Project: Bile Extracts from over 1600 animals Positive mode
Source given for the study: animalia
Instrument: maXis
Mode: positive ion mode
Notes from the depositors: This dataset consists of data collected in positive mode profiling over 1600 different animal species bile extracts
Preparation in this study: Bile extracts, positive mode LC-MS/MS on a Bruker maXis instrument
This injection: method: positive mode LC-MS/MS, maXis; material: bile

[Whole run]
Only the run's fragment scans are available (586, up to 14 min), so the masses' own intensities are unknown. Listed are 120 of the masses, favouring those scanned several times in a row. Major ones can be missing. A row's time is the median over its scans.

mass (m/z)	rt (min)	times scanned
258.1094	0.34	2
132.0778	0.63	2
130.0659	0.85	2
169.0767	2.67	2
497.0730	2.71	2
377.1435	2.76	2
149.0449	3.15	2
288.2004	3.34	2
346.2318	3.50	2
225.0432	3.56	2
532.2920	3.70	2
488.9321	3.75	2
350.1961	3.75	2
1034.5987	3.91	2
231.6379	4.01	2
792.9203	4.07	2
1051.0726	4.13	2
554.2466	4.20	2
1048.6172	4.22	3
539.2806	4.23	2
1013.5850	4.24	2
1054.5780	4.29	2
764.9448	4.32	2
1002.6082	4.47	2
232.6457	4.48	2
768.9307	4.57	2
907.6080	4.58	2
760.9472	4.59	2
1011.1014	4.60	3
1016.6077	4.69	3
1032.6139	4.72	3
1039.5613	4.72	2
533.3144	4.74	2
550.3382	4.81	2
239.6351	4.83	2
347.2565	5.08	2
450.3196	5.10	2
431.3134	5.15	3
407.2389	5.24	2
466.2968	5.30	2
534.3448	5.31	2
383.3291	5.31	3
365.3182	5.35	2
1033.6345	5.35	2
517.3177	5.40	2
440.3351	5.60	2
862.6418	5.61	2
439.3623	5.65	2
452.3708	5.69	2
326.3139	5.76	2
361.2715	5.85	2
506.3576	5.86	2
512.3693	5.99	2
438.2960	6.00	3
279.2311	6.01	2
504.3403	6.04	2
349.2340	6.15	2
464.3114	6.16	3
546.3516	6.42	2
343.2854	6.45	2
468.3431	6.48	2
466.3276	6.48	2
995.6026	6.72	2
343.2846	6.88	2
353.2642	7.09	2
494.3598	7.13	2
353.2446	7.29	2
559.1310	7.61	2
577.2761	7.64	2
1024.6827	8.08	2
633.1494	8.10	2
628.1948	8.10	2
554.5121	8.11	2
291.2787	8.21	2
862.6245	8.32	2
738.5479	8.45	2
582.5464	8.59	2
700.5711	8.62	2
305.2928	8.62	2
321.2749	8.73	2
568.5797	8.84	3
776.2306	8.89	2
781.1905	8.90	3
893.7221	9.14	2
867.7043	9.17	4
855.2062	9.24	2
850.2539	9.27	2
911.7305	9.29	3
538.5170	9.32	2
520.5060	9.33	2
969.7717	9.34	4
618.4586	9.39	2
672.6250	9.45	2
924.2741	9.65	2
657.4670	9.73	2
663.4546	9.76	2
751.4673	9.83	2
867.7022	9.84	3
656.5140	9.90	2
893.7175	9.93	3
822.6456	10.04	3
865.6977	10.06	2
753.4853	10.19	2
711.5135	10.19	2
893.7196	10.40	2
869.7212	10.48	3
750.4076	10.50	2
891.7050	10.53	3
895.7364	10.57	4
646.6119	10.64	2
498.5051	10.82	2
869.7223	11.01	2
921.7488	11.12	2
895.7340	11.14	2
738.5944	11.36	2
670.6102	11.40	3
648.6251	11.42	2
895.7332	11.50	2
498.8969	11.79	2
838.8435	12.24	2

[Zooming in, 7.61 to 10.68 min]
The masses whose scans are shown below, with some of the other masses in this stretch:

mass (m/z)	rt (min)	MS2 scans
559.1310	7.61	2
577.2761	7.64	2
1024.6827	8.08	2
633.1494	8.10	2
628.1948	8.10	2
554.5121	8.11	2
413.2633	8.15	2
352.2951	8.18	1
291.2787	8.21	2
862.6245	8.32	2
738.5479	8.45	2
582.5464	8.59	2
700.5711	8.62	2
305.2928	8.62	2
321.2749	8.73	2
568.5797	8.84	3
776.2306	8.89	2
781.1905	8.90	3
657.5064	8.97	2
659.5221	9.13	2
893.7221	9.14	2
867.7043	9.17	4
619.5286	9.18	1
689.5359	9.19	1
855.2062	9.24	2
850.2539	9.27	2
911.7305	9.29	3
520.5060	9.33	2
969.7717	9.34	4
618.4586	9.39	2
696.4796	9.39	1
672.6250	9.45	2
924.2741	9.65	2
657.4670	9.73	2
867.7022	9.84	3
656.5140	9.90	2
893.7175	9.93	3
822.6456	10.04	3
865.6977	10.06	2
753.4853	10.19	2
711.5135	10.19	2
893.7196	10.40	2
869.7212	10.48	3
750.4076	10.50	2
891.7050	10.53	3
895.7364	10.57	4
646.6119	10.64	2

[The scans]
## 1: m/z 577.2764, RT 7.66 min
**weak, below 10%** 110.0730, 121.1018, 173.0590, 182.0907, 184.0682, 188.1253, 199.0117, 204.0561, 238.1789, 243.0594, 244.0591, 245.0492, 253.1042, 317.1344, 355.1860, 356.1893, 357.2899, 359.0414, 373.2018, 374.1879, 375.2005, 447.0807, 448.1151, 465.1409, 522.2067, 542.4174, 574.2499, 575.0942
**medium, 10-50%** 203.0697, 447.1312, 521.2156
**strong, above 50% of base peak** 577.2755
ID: C32H42NaO8+; most likely C32H42O8 as [M+Na]+. No structure assigned. This scan alone may not settle the call.
Fragment ions: 577.2755 = C32H42NaO8+ (precursor); 521.2156 = C28H34NaO8+; 355.1860 = C20H28NaO4+; 253.1042 = C11H18NaO5+; 173.0590 = C11H9O2+; 121.1018 = C9H13+

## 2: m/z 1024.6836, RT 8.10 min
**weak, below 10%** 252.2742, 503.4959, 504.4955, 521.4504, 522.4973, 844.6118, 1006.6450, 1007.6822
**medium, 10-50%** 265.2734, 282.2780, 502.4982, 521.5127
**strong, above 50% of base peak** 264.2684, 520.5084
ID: C52H98NO18+; most likely C52H97NO18 as [M+H]+. No structure assigned. Class: Sphingolipids.
Fragment ions: 502.4982 = C34H64NO+; 282.2780 = C18H36NO+; 264.2684 = C18H34N+
Chance of each structure for C52H97NO18 [M+H]+: CCCCCCCCCCCCCC=CC(O)C(COC1OC(CO)C(OC2OC(CO)C(OC3OC(CO)C(O)C(O)C3O)C(O)C2O)C(O)C1O)NC(=O)CCCCCCCCCCCCCCC, p=20%; iGb3Cer d18:1/16:0, CCCCCCCCCCCCCC=CC(O)C(COC1OC(CO)C(OC2OC(CO)C(O)C(OC3OC(CO)C(O)C(O)C3O)C2O)C(O)C1O)NC(=O)CCCCCCCCCCCCCCC, p=10%; CCCCCCCCCCCCCC=CC(O)C(COC1OC(COC2OC(COC3OC(CO)C(O)C(O)C3O)C(O)C(O)C2O)C(O)C(O)C1O)NC(=O)CCCCCCCCCCCCCCC, p=6%; other, p=64%

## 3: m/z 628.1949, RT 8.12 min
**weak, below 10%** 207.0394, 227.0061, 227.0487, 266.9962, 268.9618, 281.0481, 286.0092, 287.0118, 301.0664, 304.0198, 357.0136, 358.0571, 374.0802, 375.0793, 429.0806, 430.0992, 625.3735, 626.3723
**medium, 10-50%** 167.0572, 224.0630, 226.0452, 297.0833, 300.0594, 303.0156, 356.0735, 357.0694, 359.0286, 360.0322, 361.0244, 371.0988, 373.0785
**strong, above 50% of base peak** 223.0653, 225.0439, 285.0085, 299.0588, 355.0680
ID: Likely siloxane background ion.

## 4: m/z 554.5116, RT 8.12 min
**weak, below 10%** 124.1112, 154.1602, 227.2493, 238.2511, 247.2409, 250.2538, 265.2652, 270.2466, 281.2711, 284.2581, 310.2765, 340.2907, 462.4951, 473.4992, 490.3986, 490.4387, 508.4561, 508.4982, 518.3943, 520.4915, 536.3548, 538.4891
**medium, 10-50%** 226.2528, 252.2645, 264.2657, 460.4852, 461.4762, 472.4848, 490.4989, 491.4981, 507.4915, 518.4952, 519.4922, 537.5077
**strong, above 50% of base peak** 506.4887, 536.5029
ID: C34H68NO4+; most likely C34H67NO4 as [M+H]+. No structure assigned. Class: Sphingolipids.
Fragment ions: 536.5029 = C34H66NO3+; 518.4952 = C34H64NO2+; 490.4989 = C33H64NO+; 472.4848 = C33H62N+; 460.4852 = C32H62N+; 284.2581 = C17H34NO2+; 250.2538 = C17H32N+; 247.2409 = C18H31+; 238.2511 = C16H32N+; 226.2528 = C15H32N+; 154.1602 = C10H20N+

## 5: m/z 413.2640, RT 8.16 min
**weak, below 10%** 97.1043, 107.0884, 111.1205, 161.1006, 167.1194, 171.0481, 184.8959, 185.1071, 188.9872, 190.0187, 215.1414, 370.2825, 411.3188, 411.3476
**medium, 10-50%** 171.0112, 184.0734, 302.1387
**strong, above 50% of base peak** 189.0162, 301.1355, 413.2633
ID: C24H38NaO4+; most likely C24H38O4 as [M+Na]+. No structure assigned.

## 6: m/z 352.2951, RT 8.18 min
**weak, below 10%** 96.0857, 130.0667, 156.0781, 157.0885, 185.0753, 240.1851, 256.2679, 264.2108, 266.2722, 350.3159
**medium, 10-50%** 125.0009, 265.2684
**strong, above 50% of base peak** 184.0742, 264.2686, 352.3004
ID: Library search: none. Formula candidates: C20H38N3O2+, score 0.21.

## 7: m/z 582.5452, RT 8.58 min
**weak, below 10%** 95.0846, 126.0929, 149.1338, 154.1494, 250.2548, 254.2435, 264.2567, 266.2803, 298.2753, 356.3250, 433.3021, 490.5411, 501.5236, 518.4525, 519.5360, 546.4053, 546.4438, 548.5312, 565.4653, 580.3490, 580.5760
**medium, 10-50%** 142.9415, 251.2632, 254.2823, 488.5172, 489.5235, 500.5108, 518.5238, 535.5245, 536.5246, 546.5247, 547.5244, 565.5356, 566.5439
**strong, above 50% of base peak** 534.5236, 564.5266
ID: Ion formula probably C36H72NO4+.

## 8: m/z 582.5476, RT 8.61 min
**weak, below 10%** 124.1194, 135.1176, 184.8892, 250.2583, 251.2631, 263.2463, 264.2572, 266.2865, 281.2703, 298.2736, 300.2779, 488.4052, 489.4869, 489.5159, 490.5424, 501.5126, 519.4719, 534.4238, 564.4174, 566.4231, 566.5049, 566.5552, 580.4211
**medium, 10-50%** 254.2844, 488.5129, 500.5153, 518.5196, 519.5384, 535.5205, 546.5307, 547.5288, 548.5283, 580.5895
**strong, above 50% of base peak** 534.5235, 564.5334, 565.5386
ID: C36H72NO4+; most likely C36H71NO4 as [M+H]+. No structure assigned. This scan alone may not settle the call.
Fragment ions: 564.5334 = C36H70NO3+; 534.5235 = C35H68NO2+; 500.5153 = C35H66N+; 298.2736 = C18H36NO2+; 266.2865 = C18H36N+; 254.2844 = C17H36N+; 135.1176 = C10H15+

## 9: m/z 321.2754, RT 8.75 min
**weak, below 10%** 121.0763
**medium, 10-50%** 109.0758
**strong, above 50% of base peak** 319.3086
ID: Ion formula probably C19H38NaO2+. Another ion of the same compound would help confirm this. Much of the strong signal is not assigned to this ion.

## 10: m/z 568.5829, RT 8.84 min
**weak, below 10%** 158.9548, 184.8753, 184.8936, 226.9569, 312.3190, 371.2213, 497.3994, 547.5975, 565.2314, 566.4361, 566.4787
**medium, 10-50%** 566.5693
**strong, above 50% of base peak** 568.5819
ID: Likely inorganic or metal-containing ion. This scan alone may not settle the call.

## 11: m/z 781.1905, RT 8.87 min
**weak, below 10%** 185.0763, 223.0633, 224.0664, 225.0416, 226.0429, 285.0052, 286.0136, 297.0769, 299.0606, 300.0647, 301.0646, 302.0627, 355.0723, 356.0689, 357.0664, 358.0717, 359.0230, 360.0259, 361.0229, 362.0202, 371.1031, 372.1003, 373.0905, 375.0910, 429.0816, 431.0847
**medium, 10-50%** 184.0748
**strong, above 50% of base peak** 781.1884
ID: Likely siloxane background ion. This scan alone may not settle the call.

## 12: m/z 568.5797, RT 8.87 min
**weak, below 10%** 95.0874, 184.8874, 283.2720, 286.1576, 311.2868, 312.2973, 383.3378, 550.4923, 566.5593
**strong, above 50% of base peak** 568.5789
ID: Likely inorganic or metal-containing ion. This scan alone may not settle the call.

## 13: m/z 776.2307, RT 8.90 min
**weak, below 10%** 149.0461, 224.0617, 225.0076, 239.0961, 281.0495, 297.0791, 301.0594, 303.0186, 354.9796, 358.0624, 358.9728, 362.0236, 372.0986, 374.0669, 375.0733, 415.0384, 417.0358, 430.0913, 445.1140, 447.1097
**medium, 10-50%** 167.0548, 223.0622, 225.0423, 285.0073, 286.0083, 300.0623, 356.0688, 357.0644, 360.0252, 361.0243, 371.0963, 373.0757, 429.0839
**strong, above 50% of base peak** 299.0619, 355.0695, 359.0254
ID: Likely siloxane background ion.

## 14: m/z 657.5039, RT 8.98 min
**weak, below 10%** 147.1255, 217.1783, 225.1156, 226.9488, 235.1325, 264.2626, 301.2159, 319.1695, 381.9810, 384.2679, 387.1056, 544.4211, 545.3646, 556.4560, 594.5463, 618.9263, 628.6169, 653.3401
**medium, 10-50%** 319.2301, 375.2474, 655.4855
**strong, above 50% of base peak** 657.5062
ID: Ion formula probably C39H70NaO6+. This scan alone may not settle the call.

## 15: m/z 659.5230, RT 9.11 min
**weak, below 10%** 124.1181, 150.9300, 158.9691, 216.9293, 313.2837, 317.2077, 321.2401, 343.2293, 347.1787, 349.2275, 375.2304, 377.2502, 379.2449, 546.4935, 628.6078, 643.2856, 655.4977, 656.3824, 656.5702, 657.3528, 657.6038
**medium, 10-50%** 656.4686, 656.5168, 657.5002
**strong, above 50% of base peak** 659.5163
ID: Ion formula probably C39H72NaO6+. This scan alone may not settle the call.

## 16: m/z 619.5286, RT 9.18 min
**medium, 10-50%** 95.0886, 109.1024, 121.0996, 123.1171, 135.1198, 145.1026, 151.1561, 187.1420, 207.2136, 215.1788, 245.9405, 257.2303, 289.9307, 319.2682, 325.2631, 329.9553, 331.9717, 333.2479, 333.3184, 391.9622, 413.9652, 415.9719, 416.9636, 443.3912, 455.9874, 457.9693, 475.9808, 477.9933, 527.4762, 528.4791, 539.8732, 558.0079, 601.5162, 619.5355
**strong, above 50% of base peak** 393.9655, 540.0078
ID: Ion formula probably C39H71O5+. Much of the strong signal is not assigned to this ion.

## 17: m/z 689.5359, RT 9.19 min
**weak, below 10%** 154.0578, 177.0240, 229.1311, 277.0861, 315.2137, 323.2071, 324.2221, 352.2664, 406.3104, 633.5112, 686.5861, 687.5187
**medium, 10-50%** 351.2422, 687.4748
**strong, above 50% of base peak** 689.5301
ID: Ion formula probably C40H74NaO7+. This scan alone may not settle the call.

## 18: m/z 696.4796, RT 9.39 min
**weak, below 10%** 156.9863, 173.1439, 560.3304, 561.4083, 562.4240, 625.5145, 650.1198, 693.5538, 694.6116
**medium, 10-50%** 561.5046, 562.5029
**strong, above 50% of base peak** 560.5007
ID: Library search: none. Formula candidates: C35H71NO10P+, score 0.14.

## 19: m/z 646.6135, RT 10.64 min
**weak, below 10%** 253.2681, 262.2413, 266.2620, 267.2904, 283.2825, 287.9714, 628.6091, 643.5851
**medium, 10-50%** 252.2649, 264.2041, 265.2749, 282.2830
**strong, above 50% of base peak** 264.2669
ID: C42H80NO3+; most likely C42H79NO3 as [M+H]+. No structure assigned. This scan alone may not settle the call.
Fragment ions: 264.2669 = C18H34N+

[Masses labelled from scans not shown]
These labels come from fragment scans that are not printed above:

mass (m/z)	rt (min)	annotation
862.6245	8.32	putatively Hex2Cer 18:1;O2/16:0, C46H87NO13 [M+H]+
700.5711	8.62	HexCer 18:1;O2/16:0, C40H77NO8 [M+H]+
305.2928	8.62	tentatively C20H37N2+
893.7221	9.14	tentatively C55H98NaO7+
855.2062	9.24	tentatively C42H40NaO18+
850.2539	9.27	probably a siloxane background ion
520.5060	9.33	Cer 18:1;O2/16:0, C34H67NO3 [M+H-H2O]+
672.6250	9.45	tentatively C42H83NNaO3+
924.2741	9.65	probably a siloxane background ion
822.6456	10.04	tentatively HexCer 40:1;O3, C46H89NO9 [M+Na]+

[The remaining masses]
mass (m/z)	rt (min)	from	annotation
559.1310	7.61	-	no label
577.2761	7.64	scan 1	probably C32H42O8 [M+Na]+
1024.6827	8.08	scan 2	probably C52H97NO18 [M+H]+
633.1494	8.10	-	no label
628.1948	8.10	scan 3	probably a siloxane background ion
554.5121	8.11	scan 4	probably C34H67NO4 [M+H]+
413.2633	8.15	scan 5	probably C24H38O4 [M+Na]+
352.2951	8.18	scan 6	no label
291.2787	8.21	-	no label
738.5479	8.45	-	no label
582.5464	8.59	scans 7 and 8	probably C36H71NO4 [M+H]+
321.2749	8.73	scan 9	tentatively C19H38NaO2+ (the spectrum may be mixed)
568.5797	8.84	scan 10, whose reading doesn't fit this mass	no label
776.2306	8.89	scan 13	probably a siloxane background ion
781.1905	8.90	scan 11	probably a siloxane background ion
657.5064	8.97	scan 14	tentatively C39H70NaO6+
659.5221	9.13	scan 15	tentatively C39H72NaO6+
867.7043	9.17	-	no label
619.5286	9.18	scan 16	tentatively C39H71O5+ (the spectrum may be mixed)
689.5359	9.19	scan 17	tentatively C40H74NaO7+
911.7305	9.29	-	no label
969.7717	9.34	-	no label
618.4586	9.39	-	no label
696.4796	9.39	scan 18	no label
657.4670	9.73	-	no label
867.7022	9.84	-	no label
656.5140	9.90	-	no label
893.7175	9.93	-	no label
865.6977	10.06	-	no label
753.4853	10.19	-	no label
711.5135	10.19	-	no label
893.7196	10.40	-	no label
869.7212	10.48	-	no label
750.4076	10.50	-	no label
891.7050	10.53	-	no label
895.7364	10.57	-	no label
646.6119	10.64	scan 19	probably C42H79NO3 [M+H]+